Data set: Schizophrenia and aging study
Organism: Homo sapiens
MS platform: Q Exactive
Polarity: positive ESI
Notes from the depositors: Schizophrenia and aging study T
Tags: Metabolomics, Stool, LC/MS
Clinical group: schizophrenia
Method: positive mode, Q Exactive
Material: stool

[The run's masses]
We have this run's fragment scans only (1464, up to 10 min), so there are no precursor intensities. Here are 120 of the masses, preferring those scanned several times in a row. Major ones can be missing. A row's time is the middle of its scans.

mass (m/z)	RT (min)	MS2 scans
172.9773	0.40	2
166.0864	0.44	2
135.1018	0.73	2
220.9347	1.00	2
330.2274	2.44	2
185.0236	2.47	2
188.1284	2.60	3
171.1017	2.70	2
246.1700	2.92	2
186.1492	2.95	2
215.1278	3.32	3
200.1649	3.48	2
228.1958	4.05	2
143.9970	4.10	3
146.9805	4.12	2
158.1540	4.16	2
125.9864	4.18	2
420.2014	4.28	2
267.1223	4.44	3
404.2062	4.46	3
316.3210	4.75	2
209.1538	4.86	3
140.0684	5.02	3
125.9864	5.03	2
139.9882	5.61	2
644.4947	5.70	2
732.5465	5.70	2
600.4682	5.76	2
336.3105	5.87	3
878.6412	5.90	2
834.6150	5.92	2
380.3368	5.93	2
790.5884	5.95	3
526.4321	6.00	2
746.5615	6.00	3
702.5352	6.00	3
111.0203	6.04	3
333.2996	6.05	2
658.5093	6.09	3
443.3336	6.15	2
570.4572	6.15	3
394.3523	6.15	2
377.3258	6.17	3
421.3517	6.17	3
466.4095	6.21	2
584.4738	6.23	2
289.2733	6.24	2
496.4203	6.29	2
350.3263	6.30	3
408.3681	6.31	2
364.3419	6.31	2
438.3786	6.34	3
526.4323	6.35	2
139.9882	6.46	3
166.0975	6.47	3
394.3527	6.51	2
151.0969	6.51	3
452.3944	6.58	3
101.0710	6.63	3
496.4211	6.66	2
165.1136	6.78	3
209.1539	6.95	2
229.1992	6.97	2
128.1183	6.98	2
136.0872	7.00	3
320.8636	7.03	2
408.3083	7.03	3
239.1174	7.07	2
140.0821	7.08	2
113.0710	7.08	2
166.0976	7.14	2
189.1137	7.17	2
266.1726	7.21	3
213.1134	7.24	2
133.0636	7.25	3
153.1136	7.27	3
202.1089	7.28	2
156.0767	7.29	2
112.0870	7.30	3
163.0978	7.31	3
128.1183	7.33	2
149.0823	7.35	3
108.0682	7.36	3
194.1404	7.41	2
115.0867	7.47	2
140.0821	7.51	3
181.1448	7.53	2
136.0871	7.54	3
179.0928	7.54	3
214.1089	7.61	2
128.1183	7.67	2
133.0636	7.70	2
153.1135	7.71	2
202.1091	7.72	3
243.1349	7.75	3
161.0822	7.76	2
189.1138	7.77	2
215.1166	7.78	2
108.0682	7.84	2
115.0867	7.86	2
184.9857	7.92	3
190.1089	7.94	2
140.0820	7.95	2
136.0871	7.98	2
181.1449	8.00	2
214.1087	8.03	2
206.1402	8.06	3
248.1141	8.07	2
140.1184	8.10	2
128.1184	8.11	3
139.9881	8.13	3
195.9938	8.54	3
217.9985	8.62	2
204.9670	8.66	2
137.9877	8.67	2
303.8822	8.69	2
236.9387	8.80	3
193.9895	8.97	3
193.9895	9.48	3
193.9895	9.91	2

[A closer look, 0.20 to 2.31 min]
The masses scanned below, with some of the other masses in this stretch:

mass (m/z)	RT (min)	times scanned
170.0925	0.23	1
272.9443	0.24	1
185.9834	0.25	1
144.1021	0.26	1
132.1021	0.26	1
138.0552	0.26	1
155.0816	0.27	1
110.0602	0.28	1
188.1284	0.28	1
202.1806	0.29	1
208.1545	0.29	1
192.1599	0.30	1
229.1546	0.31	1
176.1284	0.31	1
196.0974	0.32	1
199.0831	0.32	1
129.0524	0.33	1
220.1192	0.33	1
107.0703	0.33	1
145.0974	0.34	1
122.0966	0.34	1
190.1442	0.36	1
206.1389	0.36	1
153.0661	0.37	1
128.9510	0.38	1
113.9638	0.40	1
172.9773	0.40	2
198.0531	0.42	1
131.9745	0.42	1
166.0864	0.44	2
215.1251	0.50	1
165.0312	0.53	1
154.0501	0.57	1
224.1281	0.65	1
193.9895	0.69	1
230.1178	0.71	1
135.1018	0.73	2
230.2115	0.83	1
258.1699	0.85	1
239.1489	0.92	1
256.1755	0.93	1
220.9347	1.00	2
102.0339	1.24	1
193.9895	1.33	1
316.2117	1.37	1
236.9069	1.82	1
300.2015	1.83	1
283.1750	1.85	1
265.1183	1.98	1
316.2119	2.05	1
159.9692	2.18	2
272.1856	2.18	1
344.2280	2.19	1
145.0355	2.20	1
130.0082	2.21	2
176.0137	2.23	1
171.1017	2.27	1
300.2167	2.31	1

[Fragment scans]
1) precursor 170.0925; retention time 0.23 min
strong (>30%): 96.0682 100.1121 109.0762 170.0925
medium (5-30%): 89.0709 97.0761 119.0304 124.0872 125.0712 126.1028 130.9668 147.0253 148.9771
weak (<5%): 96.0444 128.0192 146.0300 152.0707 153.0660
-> [M+H]+ of C7H11N3O2; a weak lead is 1-Methyl-L-histidine, Cn1cnc(CC(N)C(=O)O)c1 or something close to it. Confidence 0.51.
Fragment ions: 170.0925 = C7H12N3O2+ (precursor) | 153.0660 = C7H9N2O2+ (NH3 lost) | 126.1028 = C6H12N3+ (CO2 lost) | 125.0712 = C6H9N2O+ (CH3NO lost) | 124.0872 = C6H10N3+ (CH2O2 lost) | 109.0762 = C6H9N2+ (CH3NO2 lost) | 97.0761 = C5H9N2+ (C2H3NO2 lost) | 96.0444 = C5H6NO+ (C2H6N2O lost) | 89.0709 = C3H9N2O+ (C4H3NO lost)
Possible structures (probability): 1-Methyl-L-histidine, Cn1cnc(CC(N)C(=O)O)c1 as [M+H]+ (47%) | 3-methylhistidine, C[n+]1c[nH]cc1CC(N)C(=O)O as [M+H]+ (41%) | something else (12%)

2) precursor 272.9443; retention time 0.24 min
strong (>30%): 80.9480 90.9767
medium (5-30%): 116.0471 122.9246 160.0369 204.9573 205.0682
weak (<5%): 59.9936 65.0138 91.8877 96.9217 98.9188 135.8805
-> Reads as inorganic or metal-containing ion. Confidence 0.80.

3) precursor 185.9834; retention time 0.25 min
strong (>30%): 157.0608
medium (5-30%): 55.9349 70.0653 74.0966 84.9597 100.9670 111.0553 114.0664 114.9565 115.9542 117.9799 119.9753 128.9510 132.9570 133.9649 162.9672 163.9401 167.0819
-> Reads as inorganic or metal-containing ion. This scan alone may not settle the call. Confidence 0.78.

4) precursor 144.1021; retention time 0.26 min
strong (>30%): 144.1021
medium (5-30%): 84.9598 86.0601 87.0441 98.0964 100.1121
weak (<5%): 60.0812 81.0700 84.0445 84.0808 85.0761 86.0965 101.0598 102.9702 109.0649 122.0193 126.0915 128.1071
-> Composition C7H14NO2+; not identified further. Confidence 1.00.
Fragment ions: 144.1021 = C7H14NO2+ (precursor) | 126.0915 = C7H12NO+ (H2O lost) | 109.0649 = C7H9O+ (H2O + NH3 lost) | 101.0598 = C5H9O2+ (C2H5N lost) | 100.1121 = C6H14N+ (CO2 lost) | 98.0964 = C6H12N+ (CH2O2 lost) | 87.0441 = C4H7O2+ (C3H7N lost) | 86.0965 = C5H12N+ (C2H2O2 lost) | 86.0601 = C4H8NO+ (C3H6O lost) | 84.0808 = C5H10N+ (C2H4O2 lost) | 84.0445 = C4H6NO+ (C3H8O lost) | 81.0700 = C6H9+ (CH5NO2 lost) | 60.0812 = C3H10N+ (C4H4O2 lost)

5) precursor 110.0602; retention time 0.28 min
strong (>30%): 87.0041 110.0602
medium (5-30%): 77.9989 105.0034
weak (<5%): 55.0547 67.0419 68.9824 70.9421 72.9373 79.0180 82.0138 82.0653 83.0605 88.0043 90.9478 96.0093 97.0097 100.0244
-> Composition C6H8NO+; not identified further. This scan alone may not settle the call.

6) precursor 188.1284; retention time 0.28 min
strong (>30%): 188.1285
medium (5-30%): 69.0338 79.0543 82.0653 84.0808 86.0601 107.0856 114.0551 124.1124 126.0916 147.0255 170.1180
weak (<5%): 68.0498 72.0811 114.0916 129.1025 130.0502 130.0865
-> C9H18NO3+; most likely C9H17NO3 as [M+H]+. No structure assigned. This scan alone may not settle the call. Confidence 0.78.
Fragment ions: 188.1285 = C9H18NO3+ (precursor) | 170.1180 = C9H16NO2+ (H2O lost) | 130.0865 = C6H12NO2+ (C3H6O lost) | 130.0502 = C5H8NO3+ (C4H10 lost) | 126.0916 = C7H12NO+ (C2H6O2 lost) | 124.1124 = C8H14N+ (CH2O2 + H2O lost) | 114.0916 = C6H12NO+ (C3H6O2 lost) | 114.0551 = C5H8NO2+ (C4H10O lost) | 107.0856 = C8H11+ | 86.0601 = C4H8NO+ | 84.0808 = C5H10N+ | 82.0653 = C5H8N+ | 79.0543 = C6H7+ | 72.0811 = C4H10N+ | 69.0338 = C4H5O+ | 68.0498 = C4H6N+

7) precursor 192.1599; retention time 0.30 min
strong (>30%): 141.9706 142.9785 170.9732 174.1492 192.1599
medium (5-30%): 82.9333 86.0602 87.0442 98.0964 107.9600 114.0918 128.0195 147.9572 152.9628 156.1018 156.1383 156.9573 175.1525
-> Best ion formula, uncertain: C9H22NO3+. The call may need more than this one scan.

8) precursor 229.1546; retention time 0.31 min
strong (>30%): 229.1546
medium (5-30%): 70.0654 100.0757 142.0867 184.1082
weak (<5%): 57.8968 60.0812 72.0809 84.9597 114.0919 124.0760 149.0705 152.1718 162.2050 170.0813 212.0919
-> Composition C11H21N2O3+; not identified further. Confidence 0.97.
Fragment ions: 229.1546 = C11H21N2O3+ (precursor) | 170.0813 = C8H12NO3+ (C3H9N lost) | 149.0705 = C8H9N2O+ | 142.0867 = C7H12NO2+ (C4H9NO lost) | 124.0760 = C7H10NO+ | 114.0919 = C6H12NO+ | 100.0757 = C5H10NO+ | 72.0809 = C4H10N+ | 70.0654 = C4H8N+ | 60.0812 = C3H10N+
Possible structures (probability): Tmap, CC(C(=O)N1CCCC1C(=O)[O-])[N+](C)(C)C as [M]+ (23%) | C[N+](C)(C)CCC(=O)N1CCCC1C(=O)O as [M]+ (in silico) (3%) | something else (74%)

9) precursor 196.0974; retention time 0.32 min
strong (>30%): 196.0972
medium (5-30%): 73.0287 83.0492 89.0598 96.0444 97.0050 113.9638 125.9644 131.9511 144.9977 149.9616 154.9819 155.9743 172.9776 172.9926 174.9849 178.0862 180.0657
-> Composition C10H14NO3+; not identified further. This scan alone may not settle the call.

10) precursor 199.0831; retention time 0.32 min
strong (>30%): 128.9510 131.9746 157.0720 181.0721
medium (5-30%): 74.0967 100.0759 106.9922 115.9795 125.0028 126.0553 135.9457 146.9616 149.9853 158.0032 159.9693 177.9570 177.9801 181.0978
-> Best ion formula, uncertain: C7H11N4O3+. This scan alone may not settle the call. Much of the strong signal is not assigned to this ion.

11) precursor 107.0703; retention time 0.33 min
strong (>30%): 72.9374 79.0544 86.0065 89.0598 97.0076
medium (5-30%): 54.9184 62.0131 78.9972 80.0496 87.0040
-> C4H11O3+; most likely C4H10O3 as [M+H]+. No structure assigned. Much of the strong signal is not assigned to this ion.

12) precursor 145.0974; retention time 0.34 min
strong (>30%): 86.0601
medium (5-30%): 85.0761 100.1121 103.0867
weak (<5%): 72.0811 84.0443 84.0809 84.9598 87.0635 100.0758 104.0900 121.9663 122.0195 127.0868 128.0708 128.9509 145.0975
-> Composition C6H13N2O2+; not identified further. Confidence 1.00.
Fragment ions: 145.0975 = C6H13N2O2+ (precursor) | 103.0867 = C4H11N2O+ (C2H2O lost) | 86.0601 = C4H8NO+ (C2H5NO lost) | 85.0761 = C4H9N2+ (C2H4O2 lost)

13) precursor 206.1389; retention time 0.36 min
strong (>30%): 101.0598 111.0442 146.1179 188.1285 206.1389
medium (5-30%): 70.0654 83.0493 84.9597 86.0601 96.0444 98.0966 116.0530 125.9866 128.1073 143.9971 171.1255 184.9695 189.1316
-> Composition C9H20NO4+; not identified further. Confidence 0.96.
Fragment ions: 206.1389 = C9H20NO4+ (precursor) | 188.1285 = C9H18NO3+ (H2O lost) | 146.1179 = C7H16NO2+ (C2H4O2 lost) | 128.1073 = C7H14NO+ (C2H6O3 lost) | 111.0442 = C6H7O2+ | 101.0598 = C5H9O2+ | 98.0966 = C6H12N+ | 96.0444 = C5H6NO+ | 86.0601 = C4H8NO+ | 83.0493 = C5H7O+ | 70.0654 = C4H8N+

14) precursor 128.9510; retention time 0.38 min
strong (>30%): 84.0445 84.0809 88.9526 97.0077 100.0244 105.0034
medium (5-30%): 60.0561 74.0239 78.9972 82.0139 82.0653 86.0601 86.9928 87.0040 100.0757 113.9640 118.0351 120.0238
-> Not annotated.

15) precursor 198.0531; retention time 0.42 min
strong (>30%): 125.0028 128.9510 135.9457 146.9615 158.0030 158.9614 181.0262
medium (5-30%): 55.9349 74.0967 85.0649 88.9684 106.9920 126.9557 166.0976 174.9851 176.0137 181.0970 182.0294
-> Precursor loses NH3 to 181.0262. Low-mass fragments fit 85.0649 C5H9O+, 74.0967 C4H12N+.

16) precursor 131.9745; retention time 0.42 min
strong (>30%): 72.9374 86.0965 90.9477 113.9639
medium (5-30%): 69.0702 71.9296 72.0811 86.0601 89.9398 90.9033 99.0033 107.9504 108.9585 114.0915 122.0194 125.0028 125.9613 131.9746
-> Reads as iron adduct ion (FeC2H6NO2+). Confidence 0.97.

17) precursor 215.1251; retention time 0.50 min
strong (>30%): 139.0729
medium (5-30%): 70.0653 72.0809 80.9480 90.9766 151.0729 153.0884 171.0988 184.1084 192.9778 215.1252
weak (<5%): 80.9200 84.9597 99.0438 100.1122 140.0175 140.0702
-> C7H15N6O2+; most likely C7H14N6O2 as [M+H]+. No structure assigned. Confidence 0.95.
Fragment ions: 215.1252 = C7H15N6O2+ (precursor) | 72.0809 = C4H10N+ | 70.0653 = C4H8N+

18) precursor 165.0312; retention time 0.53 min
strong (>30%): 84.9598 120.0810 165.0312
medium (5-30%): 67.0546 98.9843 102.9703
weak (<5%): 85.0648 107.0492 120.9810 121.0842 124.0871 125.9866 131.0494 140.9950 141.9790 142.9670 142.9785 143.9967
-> Precursor loses H3PO4 to 67.0546. Low-mass fragments fit 67.0546 C5H7+.

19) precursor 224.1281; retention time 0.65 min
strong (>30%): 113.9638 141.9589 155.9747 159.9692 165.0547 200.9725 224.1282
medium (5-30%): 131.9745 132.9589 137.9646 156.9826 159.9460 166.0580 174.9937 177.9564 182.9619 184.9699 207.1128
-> Composition C12H18NO3+; not identified further. This scan alone may not settle the call. Much of the strong signal is not assigned to this ion.

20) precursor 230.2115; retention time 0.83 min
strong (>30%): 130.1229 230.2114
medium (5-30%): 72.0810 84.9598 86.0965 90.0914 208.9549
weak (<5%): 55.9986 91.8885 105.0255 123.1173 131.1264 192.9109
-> C13H28NO2+; most likely C13H27NO2 as [M+H]+. No structure assigned. Confidence 0.92.
Fragment ions: 230.2114 = C13H28NO2+ (precursor) | 130.1229 = C7H16NO+ | 123.1173 = C9H15+ | 90.0914 = C4H12NO+ | 86.0965 = C5H12N+ | 72.0810 = C4H10N+
Possible structures for C13H27NO2 [M+H]+ (probability): 1-(2-hydroxybutyl)-2,2,6,6-tetramethylpiperidin-4-ol, CCC(O)CN1C(C)(C)CC(O)CC1(C)C (6%) | CC(C)(O)CN1C(C)(C)CC(O)CC1(C)C (4%) | something else (90%)

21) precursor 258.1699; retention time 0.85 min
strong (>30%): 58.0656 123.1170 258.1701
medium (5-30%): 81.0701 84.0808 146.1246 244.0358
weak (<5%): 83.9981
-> C13H24NO4+; most likely C13H23NO4 as [M+H]+. No structure assigned. Confidence 0.99.
Fragment ions: 258.1701 = C13H24NO4+ (precursor) | 123.1170 = C9H15+ | 84.0808 = C5H10N+ | 81.0701 = C6H9+ | 58.0656 = C3H8N+
Possible structures for C13H23NO4 [M+H]+ (probability): 4-oxo-4-(2,2,6,6-tetramethylpiperidin-4-yl)oxybutanoic acid, CC1(C)CC(OC(=O)CCC(=O)O)CC(C)(C)N1 (39%) | COC(=O)CC(=O)OC1CC(C)(C)NC(C)(C)C1 (7%) | something else (54%)

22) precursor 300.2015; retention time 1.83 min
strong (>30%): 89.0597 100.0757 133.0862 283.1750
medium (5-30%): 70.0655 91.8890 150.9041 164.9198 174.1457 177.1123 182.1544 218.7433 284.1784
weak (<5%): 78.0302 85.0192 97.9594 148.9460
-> Composition C12H30NO7+; not identified further. Confidence 1.00. Likely class: Organooxygen compounds.
Fragment ions: 283.1750 = C12H27O7+ (NH3 lost) | 182.1544 = C11H20NO+ | 133.0862 = C6H13O3+ | 89.0597 = C4H9O2+

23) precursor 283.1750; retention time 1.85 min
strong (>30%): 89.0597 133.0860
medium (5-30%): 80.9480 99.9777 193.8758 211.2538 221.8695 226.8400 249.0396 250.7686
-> Likely Hexaethylene glycol, OCCOCCOCCOCCOCCOCCO (C12H26O7, [M+H]+). This scan alone may not settle the call. Confidence 0.87.
Fragment ions: 133.0860 = C6H13O3+ from *CCOCCOCCO | 89.0597 = C4H9O2+ from *CCOCCO
Possible structures for C12H26O7 [M+H]+ (probability): Hexaethylene glycol, OCCOCCOCCOCCOCCOCCO (87%) | something else (13%)

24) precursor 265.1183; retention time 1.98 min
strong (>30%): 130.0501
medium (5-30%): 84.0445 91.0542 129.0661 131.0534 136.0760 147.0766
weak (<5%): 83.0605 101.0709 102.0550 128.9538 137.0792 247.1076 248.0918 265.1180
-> [M+H]+ of Phenylacetylglutamine (C13H16N2O4); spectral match. N=C(O)CCC(N=C(O)Cc1ccccc1)C(=O)O.
Fragment ions: 265.1180 = C13H17N2O4+ (precursor) | 248.0918 = C13H14NO4+ (NH3 lost) | 247.1076 = C13H15N2O3+ (H2O lost) | 147.0766 = C5H11N2O3+ | 136.0760 = C8H10NO+ from *N=C(O)Cc1ccccc1 | 130.0501 = C5H8NO3+ from *C(CCC(=N)O)C(=O)O | 129.0661 = C5H9N2O2+ | 102.0550 = C4H8NO2+ | 101.0709 = C4H9N2O+ | 91.0542 = C7H7+ benzyl/tropylium | 84.0445 = C4H6NO+ | 83.0605 = C4H7N2+

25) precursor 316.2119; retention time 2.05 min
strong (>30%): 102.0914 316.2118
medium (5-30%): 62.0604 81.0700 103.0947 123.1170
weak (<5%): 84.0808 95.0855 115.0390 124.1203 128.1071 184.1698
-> C16H30NO5+; most likely C16H29NO5 as [M+H]+. No structure assigned. Confidence 0.92. Likely class: Fatty Acyls.
Fragment ions: 316.2118 = C16H30NO5+ (precursor) | 123.1170 = C9H15+ | 102.0914 = C5H12NO+ | 81.0700 = C6H9+ | 62.0604 = C2H8NO+
Possible structures for C16H29NO5 [M+H]+ (probability): COC(=O)CCC(=O)OCCN1C(C)(C)CC(O)CC1(C)C (11%) | CC1(C)CC(OC(=O)CCCC(=O)O)CC(C)(C)N1CCO (in silico) (3%) | COC(=O)CCC(=O)OC1CC(C)(C)N(CCO)C(C)(C)C1 (in silico) (3%) | something else (83%)

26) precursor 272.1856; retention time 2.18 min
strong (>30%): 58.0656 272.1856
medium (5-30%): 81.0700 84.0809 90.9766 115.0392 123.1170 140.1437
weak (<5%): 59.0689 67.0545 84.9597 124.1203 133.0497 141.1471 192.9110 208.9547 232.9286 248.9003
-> C14H26NO4+; most likely C14H25NO4 as [M+H]+. No structure assigned. Confidence 0.97.
Fragment ions: 272.1856 = C14H26NO4+ (precursor) | 140.1437 = C9H18N+ | 123.1170 = C9H15+ | 115.0392 = C5H7O3+ | 84.0809 = C5H10N+ | 81.0700 = C6H9+ | 58.0656 = C3H8N+
Possible structures for C14H25NO4 [M+H]+ (probability): COC(=O)CCC(=O)OC1CC(C)(C)NC(C)(C)C1 (25%) | CC1(C)CC(OC(=O)CCCC(=O)O)CC(C)(C)N1 (23%) | CC(CC(=O)OC1CC(C)(C)NC(C)(C)C1)C(=O)O (4%) | something else (48%)

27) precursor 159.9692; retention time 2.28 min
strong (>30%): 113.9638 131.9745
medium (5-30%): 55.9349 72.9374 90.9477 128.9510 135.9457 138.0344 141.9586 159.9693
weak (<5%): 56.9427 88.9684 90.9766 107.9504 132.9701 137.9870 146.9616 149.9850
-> Reads as inorganic or metal-containing ion. Confidence 0.80.

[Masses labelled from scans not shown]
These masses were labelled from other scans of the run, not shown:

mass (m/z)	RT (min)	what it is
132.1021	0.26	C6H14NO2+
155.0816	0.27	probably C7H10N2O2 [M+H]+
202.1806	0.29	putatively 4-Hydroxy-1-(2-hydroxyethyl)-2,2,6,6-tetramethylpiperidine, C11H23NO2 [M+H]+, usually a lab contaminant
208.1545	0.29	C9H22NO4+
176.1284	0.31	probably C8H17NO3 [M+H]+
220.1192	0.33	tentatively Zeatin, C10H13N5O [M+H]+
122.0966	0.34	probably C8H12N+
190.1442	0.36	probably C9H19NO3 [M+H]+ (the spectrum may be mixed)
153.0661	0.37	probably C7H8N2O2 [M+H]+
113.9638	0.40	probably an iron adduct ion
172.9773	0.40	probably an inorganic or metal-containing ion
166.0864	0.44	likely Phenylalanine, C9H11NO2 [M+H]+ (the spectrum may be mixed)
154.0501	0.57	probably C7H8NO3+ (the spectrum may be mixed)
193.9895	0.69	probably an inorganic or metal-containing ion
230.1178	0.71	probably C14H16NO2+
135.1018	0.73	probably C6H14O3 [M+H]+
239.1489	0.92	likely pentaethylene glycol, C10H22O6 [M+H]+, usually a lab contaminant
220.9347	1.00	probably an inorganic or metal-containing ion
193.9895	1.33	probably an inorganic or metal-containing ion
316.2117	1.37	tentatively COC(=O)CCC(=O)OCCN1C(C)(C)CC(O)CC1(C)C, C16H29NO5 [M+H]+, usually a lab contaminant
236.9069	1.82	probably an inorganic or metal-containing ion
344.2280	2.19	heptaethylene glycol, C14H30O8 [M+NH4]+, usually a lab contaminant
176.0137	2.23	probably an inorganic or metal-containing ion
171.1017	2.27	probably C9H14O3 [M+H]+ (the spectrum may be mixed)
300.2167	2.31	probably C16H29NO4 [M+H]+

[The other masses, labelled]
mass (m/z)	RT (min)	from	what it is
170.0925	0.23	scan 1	tentatively 1-Methyl-L-histidine or an isomer, C7H11N3O2 [M+H]+
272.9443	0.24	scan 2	probably an inorganic or metal-containing ion
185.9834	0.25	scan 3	probably an inorganic or metal-containing ion
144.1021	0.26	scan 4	C7H14NO2+
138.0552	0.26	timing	probably [M+H-NH3]+ of the molecule that gives 155.0816 (C7H10N2O2)
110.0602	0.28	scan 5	probably C6H8NO+
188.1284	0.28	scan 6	probably C9H17NO3 [M+H]+
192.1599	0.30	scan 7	tentatively C9H22NO3+
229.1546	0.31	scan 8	C11H21N2O3+
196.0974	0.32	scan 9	probably C10H14NO3+
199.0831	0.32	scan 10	tentatively C7H11N4O3+ (the spectrum may be mixed)
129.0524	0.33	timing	probably [M+Na]+ of the molecule that gives 107.0703 (C4H10O3)
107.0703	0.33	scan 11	probably C4H10O3 [M+H]+ (the spectrum may be mixed)
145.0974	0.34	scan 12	C6H13N2O2+
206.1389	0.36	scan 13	C9H20NO4+
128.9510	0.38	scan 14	unassigned
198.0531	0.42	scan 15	unassigned
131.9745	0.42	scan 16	probably an iron adduct ion
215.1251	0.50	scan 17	probably C7H14N6O2 [M+H]+
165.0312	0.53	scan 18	unassigned
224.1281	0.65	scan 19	probably C12H18NO3+ (the spectrum may be mixed)
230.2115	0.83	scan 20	probably C13H27NO2 [M+H]+
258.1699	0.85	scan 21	probably C13H23NO4 [M+H]+
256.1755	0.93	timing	probably [M+NH4]+ of the molecule that gives 239.1489 (likely pentaethylene glycol), usually a lab contaminant
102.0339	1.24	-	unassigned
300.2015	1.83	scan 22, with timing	probably [M+NH4]+ of the molecule that gives 283.1750 (likely Hexaethylene glycol), usually a lab contaminant
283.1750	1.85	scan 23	likely Hexaethylene glycol, C12H26O7 [M+H]+, usually a lab contaminant
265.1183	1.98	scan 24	putatively Phenylacetylglutamine, C13H16N2O4 [M+H]+
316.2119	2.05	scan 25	probably C16H29NO5 [M+H]+
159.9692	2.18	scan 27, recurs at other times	probably an inorganic or metal-containing ion (perhaps background, or a peak's tail)
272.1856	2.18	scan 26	probably C14H25NO4 [M+H]+
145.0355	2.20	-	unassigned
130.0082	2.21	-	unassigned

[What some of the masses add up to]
- At 0.27 min, 2 masses probably come from one molecule, C7H10N2O2: 155.0816 [M+H]+ and 138.0552 [M+H-NH3]+.
- At 0.33 min, 2 masses probably come from one molecule, C4H10O3: 107.0703 [M+H]+ and 129.0524 [M+Na]+.
- At 0.92 min, 2 masses probably come from one molecule, likely pentaethylene glycol (C10H22O6), usually a lab contaminant: 239.1489 [M+H]+ and 256.1755 [M+NH4]+.
- At 1.85 min, 2 masses probably come from one molecule, likely Hexaethylene glycol (C12H26O7), usually a lab contaminant: 283.1750 [M+H]+ and 300.2015 [M+NH4]+.